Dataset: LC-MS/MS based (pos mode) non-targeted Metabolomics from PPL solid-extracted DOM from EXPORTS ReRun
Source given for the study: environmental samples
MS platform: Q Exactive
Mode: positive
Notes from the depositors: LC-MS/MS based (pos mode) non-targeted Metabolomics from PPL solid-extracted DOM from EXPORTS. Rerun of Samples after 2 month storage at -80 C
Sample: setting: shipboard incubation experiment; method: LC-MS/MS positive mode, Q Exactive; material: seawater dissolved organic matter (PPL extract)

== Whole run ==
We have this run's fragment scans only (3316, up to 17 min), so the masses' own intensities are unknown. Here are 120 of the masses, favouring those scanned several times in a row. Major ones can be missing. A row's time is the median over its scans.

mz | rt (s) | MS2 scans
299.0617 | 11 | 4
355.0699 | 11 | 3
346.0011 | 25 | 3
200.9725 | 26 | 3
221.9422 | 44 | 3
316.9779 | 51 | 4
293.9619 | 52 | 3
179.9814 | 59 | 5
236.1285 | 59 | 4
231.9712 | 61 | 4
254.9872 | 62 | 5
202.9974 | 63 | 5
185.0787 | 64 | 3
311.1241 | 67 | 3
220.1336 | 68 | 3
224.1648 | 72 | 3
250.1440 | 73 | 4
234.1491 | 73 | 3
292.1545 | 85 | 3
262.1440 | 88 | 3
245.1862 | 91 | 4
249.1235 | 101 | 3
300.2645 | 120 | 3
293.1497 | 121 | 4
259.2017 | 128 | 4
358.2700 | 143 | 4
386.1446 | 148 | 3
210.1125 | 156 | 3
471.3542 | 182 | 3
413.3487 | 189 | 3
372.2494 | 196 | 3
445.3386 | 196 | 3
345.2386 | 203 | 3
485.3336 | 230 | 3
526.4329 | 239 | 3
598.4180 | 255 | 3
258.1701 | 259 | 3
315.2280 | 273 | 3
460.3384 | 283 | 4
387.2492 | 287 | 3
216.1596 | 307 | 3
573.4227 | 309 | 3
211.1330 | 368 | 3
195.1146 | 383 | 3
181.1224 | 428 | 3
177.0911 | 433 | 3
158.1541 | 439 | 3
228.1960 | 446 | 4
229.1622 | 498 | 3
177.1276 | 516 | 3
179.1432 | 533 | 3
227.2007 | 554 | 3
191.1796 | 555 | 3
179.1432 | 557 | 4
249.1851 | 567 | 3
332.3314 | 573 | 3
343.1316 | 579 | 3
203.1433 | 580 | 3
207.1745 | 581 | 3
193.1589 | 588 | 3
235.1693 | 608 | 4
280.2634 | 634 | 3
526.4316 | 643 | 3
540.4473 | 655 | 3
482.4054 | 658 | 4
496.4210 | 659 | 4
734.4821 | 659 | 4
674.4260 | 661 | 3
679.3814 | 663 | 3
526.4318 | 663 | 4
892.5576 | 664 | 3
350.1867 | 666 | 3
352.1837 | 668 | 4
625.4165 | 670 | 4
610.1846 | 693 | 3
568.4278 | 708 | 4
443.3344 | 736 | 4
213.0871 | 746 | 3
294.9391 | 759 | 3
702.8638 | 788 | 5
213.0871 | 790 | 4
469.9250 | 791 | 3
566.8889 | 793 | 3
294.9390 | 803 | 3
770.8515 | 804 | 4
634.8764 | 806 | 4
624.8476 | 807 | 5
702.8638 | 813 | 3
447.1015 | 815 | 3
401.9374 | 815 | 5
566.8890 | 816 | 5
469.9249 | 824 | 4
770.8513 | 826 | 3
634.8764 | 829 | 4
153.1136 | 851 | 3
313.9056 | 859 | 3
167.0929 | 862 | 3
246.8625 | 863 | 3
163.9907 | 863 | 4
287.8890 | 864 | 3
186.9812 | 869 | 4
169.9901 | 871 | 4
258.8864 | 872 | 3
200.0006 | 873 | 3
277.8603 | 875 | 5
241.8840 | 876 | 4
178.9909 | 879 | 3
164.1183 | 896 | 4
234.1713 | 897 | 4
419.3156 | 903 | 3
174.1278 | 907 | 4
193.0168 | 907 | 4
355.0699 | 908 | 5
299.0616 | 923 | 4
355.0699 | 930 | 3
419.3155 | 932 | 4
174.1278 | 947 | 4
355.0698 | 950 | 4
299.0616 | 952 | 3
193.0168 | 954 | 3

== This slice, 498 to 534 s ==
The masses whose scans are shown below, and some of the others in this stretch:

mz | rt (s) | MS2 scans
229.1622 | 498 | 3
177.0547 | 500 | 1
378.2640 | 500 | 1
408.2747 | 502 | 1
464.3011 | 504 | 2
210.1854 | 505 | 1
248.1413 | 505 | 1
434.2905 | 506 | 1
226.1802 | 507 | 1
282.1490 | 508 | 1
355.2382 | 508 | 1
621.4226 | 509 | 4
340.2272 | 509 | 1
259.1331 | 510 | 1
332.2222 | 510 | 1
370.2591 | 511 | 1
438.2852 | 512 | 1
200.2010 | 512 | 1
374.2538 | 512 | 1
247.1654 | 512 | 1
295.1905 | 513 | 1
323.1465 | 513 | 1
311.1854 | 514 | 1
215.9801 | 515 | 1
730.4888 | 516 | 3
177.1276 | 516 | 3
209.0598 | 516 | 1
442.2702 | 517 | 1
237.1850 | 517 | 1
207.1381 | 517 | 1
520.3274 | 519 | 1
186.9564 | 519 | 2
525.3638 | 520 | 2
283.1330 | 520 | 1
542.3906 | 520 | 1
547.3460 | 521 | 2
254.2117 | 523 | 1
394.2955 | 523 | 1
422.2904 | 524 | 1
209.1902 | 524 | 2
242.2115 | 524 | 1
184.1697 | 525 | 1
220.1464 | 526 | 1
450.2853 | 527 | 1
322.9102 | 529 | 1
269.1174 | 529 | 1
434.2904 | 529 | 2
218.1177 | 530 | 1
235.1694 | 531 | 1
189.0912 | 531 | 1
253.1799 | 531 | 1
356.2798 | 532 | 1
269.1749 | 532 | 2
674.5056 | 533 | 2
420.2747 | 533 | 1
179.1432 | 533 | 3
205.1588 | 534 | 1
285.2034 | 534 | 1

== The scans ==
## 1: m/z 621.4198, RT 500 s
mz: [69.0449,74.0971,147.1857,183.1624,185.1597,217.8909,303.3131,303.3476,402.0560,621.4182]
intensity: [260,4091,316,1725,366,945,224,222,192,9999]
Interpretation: The ion is C30H62NaO11+. This ion alone may not settle the call.

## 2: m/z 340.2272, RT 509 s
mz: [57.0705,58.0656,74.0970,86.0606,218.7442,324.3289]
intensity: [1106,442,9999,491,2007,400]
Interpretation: Tentative composition C22H30NO2+. (p = 0.72).
Peaks:
  57.0705 C4H9+
  58.0656 C3H8N+
  74.0970 C4H12N+
  86.0606 C4H8NO+

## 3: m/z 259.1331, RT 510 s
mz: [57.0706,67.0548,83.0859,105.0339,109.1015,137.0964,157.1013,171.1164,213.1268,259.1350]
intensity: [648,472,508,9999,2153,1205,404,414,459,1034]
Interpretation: The ion is C16H19O3+. (p = 1.00).
Peaks:
  57.0706 C4H9+
  67.0548 C5H7+
  83.0859 C6H11+
  105.0339 C7H5O+
  109.1015 C8H13+
  137.0964 C9H13O+
  157.1013 C12H13+
  171.1164 C13H15+ loss of C3H4O3
  259.1350 precursor

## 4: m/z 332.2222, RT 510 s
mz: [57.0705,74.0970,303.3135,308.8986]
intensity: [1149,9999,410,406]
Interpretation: The ion is C20H30NO3+. (p = 0.98).
Peaks:
  57.0705 C4H9+
  74.0970 C4H12N+

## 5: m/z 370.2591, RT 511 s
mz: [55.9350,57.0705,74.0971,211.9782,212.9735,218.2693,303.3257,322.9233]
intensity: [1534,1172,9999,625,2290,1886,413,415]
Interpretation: The ion is C20H36NO5+. (p = 0.99).
Peaks:
  57.0705 C4H9+
  74.0971 C4H12N+

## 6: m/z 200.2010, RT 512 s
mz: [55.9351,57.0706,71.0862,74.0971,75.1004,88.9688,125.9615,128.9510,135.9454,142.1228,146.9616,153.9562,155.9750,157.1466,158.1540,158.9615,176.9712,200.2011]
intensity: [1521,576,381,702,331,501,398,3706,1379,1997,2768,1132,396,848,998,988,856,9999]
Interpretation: Tentative composition C12H26NO+.

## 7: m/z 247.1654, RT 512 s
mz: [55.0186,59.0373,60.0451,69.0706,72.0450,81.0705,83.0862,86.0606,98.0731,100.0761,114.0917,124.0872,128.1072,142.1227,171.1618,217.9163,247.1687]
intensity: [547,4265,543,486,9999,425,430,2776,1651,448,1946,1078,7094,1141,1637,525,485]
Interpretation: Ion C11H23N2O4+, likely [M+H]+ of C11H22N2O4; structure open. (p = 0.98).
Possible structures for C11H22N2O4 [M+H]+ (probability):
  NC(=O)CCCCCCCCCCO[N+](=O)[O-] (in silico): 10%
  other: 90%
Peaks:
  55.0186 C3H3O+
  60.0451 C2H6NO+
  69.0706 C5H9+
  72.0450 C3H6NO+
  81.0705 C6H9+
  83.0862 C6H11+
  86.0606 C4H8NO+
  114.0917 C6H12NO+
  128.1072 C7H14NO+
  142.1227 C8H16NO+
  247.1687 precursor

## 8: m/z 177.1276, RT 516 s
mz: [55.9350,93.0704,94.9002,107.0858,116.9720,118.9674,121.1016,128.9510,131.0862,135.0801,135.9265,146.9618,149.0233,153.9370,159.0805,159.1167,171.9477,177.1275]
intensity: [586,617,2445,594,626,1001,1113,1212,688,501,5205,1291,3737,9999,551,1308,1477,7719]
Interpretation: Ion C12H17O+, likely [M+H]+ of C12H16O; structure open. Much of the strong signal is not assigned to this ion.

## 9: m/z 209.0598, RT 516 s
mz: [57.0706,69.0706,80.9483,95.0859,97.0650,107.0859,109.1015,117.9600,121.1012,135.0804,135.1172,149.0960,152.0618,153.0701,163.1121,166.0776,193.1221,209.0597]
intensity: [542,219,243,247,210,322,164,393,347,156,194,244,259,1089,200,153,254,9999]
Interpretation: Tentative composition C14H9O2+.

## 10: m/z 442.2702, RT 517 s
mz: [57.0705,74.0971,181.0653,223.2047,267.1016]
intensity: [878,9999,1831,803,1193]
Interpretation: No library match. Tentative formulas, best first: C25H36N3O4+ 0.86. The first would be C25H35N3O4 as [M+H]+. If C25H36N3O4+: assigned product ions: 267.1016 C17H15O3+, 181.0653 C13H9O+, 74.0971 C4H12N+, 57.0705 C4H9+.

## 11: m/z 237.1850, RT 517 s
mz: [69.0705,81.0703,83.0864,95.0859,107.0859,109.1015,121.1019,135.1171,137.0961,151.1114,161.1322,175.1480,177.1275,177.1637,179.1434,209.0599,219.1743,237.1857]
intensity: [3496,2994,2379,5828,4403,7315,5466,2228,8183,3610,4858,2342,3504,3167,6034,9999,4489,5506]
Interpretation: The ion is C15H25O2+. (p = 1.00). Likely class: Prenol lipids.
Peaks:
  69.0705 C5H9+
  81.0703 C6H9+
  83.0864 C6H11+
  95.0859 C7H11+
  107.0859 C8H11+
  109.1015 C8H13+
  121.1019 C9H13+
  135.1171 C10H15+
  137.0961 C9H13O+
  151.1114 C10H15O+ loss of C5H10O
  161.1322 C12H17+ loss of C3H8O2
  175.1480 C13H19+ loss of C2H6O2
  177.1275 C12H17O+ loss of C3H8O
  177.1637 C13H21+ loss of C2H4O2
  179.1434 C12H19O+ loss of C3H6O
  219.1743 C15H23O+ loss of H2O
  237.1857 precursor

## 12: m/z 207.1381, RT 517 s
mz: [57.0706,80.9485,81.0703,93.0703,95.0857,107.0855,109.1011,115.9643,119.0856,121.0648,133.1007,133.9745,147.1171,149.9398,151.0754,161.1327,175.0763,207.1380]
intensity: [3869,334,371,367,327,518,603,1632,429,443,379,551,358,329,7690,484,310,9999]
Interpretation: Ion C13H19O2+, likely [M+H]+ of C13H18O2; structure open. (p = 0.74).
Peaks:
  57.0706 C4H9+
  81.0703 C6H9+
  93.0703 C7H9+
  95.0857 C7H11+
  107.0855 C8H11+
  109.1011 C8H13+ loss of C5H6O2
  119.0856 C9H11+ loss of C4H8O2
  121.0648 C8H9O+ loss of C5H10O
  133.1007 C10H13+ loss of C3H6O2
  147.1171 C11H15+ loss of C2H4O2
  151.0754 C9H11O2+ loss of C4H8
  161.1327 C12H17+ loss of CH2O2
  207.1380 precursor

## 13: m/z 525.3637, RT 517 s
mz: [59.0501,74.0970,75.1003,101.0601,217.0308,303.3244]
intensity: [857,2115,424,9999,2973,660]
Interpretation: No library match. No confident formula. Low-mass fragments fit 101.0601 C5H9O2+, 74.0970 C4H12N+.

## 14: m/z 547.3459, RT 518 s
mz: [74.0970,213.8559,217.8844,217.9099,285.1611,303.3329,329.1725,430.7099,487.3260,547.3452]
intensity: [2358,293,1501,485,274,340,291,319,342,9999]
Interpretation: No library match. No confident formula. Precursor loses C2H4O2 to 487.3260. Low-mass fragments fit 74.0970 C4H12N+.

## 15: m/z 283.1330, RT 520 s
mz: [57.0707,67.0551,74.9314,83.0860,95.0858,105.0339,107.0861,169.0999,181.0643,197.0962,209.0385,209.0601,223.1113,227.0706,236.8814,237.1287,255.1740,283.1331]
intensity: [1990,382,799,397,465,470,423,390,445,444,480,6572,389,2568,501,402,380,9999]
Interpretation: Ion C18H19O3+, likely [M+H]+ of C18H18O3; structure open. (p = 0.88).
Peaks:
  57.0707 C4H9+
  67.0551 C5H7+
  83.0860 C6H11+
  95.0858 C7H11+
  105.0339 C7H5O+
  107.0861 C8H11+
  197.0962 C14H13O+ loss of C4H6O2
  209.0601 C14H9O2+ loss of C4H10O
  227.0706 C14H11O3+ loss of C4H8
  237.1287 C17H17O+ loss of CH2O2
  283.1331 precursor

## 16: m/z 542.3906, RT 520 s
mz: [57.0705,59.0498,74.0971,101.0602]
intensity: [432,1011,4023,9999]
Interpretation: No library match. Tentative formulas, best first: C26H56NO10+ 0.71. If C26H56NO10+: assigned ions: 101.0602 C5H9O2+, 59.0498 C3H7O+, 57.0705 C4H9+.

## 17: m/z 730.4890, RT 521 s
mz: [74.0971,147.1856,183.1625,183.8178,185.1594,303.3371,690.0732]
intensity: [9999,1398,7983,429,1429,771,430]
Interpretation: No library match. Tentative formulas, best first: C42H68NO9+ 0.40. Low-mass fragments fit 74.0971 C4H12N+.

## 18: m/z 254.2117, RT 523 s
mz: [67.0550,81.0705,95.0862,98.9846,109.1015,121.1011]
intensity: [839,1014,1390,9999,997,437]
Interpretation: The ion is C15H28NO2+. Much of the strong signal is not assigned to this ion.

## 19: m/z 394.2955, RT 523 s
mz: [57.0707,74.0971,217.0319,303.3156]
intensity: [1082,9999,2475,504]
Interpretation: The ion is C23H40NO4+. A better scan would help confirm this. (p = 0.98).
Peaks:
  57.0707 C4H9+
  74.0971 C4H12N+

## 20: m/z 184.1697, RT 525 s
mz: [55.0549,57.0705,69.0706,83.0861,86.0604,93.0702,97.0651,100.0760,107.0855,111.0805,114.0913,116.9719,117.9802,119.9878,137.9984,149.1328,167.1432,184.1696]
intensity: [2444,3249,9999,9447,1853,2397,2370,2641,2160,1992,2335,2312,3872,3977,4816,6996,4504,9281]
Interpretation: The ion is C11H22NO+. (p = 0.99).
Possible structures for C11H23NO2 [M+H-H2O]+ (probability):
  3-hydroxyundecanamide, CCCCCCCCC(O)CC(N)=O: 23%
  other: 77%
Peaks:
  55.0549 C4H7+
  57.0705 C4H9+
  69.0706 C5H9+
  83.0861 C6H11+
  86.0604 C4H8NO+ loss of C7H14
  93.0702 C7H9+
  97.0651 C6H9O+ loss of C5H13N
  100.0760 C5H10NO+ loss of C6H12
  107.0855 C8H11+
  111.0805 C7H11O+ loss of C4H11N
  114.0913 C6H12NO+ loss of C5H10
  149.1328 C11H17+ loss of H2O + NH3
  167.1432 C11H19O+ loss of NH3
  184.1696 precursor

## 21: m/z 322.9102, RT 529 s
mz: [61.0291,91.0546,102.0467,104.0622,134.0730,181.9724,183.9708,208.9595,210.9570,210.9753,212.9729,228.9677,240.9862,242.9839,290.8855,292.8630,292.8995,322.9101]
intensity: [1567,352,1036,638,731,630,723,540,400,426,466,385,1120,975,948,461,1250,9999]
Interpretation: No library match. No confident formula. Precursor loses CH2O to 292.8995, CH4O to 290.8855. Low-mass fragments fit 91.0546 C7H7+. Commonly read as 91.0546 (benzyl or tropylium), though other structures fit.

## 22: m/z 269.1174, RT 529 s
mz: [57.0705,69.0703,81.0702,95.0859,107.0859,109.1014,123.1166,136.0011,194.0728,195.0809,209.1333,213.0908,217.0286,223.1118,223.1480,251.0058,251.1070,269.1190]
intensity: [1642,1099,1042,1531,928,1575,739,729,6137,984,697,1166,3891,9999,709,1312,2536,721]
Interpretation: Ion C17H17O3+, likely [M+H]+ of C17H16O3; structure open. (p = 0.84).
Possible structures for C17H16O3 [M+H]+ (probability):
  2-(5,6-dihydrobenzo[b][1]benzoxepin-3-yl)propanoic acid, CC(C(=O)O)c1ccc2c(c1)CCc1ccccc1O2: 19%
  other: 81%
Peaks:
  57.0705 C4H9+
  69.0703 C5H9+
  81.0702 C6H9+
  95.0859 C7H11+
  107.0859 C8H11+
  194.0728 C14H10O+•
  195.0809 C14H11O+ loss of C3H6O2
  213.0908 C14H13O2+ loss of C3H4O
  223.1118 C16H15O+ loss of CH2O2
  251.1070 C17H15O2+ loss of H2O
  269.1190 precursor

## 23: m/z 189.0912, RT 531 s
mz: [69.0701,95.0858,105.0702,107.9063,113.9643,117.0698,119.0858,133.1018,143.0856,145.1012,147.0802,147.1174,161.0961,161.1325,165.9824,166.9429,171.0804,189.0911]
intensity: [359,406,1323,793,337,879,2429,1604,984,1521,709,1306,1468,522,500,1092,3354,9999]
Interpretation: The ion is C12H13O2+. (p = 0.99).
Peaks:
  69.0701 C5H9+
  105.0702 C8H9+ loss of C4H4O2
  117.0698 C9H9+ loss of C3H4O2
  119.0858 C9H11+ loss of C3H2O2
  133.1018 C10H13+ loss of C2O2
  143.0856 C11H11+ loss of CH2O2
  145.1012 C11H13+ loss of CO2
  147.0802 C10H11O+ loss of C2H2O
  161.0961 C11H13O+ loss of CO
  171.0804 C12H11O+ loss of H2O
  189.0911 precursor

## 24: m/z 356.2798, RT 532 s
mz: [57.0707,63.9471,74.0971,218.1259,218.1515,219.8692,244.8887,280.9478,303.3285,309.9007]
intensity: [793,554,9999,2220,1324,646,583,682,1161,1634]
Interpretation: Tentative composition C20H38NO4+. (p = 0.86).
Peaks:
  57.0707 C4H9+

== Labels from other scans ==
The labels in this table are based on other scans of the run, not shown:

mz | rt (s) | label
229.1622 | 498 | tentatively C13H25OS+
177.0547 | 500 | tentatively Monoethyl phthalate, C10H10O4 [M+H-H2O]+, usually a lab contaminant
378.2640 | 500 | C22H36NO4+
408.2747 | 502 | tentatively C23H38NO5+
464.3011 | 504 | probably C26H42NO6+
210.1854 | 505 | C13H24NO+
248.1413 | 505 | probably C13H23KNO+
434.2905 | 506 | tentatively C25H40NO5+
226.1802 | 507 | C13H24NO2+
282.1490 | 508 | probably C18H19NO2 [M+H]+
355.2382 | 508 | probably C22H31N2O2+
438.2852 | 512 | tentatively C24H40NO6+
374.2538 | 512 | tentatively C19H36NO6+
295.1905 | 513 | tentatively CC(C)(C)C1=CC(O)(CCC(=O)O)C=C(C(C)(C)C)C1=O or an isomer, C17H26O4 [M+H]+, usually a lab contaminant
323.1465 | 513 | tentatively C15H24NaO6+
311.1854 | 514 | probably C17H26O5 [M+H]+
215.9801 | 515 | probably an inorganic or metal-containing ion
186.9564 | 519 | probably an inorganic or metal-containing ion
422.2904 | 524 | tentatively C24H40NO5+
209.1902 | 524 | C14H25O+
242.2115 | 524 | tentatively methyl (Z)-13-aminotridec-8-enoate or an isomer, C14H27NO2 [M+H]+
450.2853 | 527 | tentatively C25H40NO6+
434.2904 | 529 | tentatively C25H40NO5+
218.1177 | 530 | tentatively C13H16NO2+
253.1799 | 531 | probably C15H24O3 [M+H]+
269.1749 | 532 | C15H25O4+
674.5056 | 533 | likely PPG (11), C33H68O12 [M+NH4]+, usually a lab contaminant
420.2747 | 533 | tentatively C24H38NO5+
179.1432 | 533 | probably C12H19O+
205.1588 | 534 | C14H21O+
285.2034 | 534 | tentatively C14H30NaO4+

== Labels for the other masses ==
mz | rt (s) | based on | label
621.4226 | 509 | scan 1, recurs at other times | probably C30H62NaO11+ (perhaps background, or a peak's tail)
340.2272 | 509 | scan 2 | tentatively C22H30NO2+
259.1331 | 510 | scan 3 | C16H19O3+
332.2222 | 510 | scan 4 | C20H30NO3+
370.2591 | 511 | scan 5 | C20H36NO5+
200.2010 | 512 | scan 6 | tentatively C12H26NO+
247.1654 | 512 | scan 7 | probably C11H22N2O4 [M+H]+
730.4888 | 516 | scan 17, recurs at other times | unknown (perhaps background, or a peak's tail)
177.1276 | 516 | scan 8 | probably C12H16O [M+H]+ (the spectrum may be mixed)
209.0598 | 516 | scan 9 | tentatively C14H9O2+
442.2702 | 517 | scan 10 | unknown
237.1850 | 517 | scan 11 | C15H25O2+
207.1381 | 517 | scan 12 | probably C13H18O2 [M+H]+
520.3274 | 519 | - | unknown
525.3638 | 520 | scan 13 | unknown
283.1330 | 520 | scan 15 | probably C18H18O3 [M+H]+
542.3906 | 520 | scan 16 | unknown
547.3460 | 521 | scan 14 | unknown
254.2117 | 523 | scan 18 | probably C15H28NO2+ (the spectrum may be mixed)
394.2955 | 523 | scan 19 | probably C23H40NO4+
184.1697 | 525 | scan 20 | C11H22NO+
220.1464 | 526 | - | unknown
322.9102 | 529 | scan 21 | unknown
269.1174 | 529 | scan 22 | probably C17H16O3 [M+H]+
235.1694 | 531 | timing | probably [M+H-H2O]+ of the molecule that gives 253.1799 (C15H24O3)
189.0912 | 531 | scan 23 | C12H13O2+
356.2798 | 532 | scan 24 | tentatively C20H38NO4+

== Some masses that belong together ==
- At 531 s, 2 masses probably come from one molecule, C15H24O3: 253.1799 [M+H]+ and 235.1694 [M+H-H2O]+.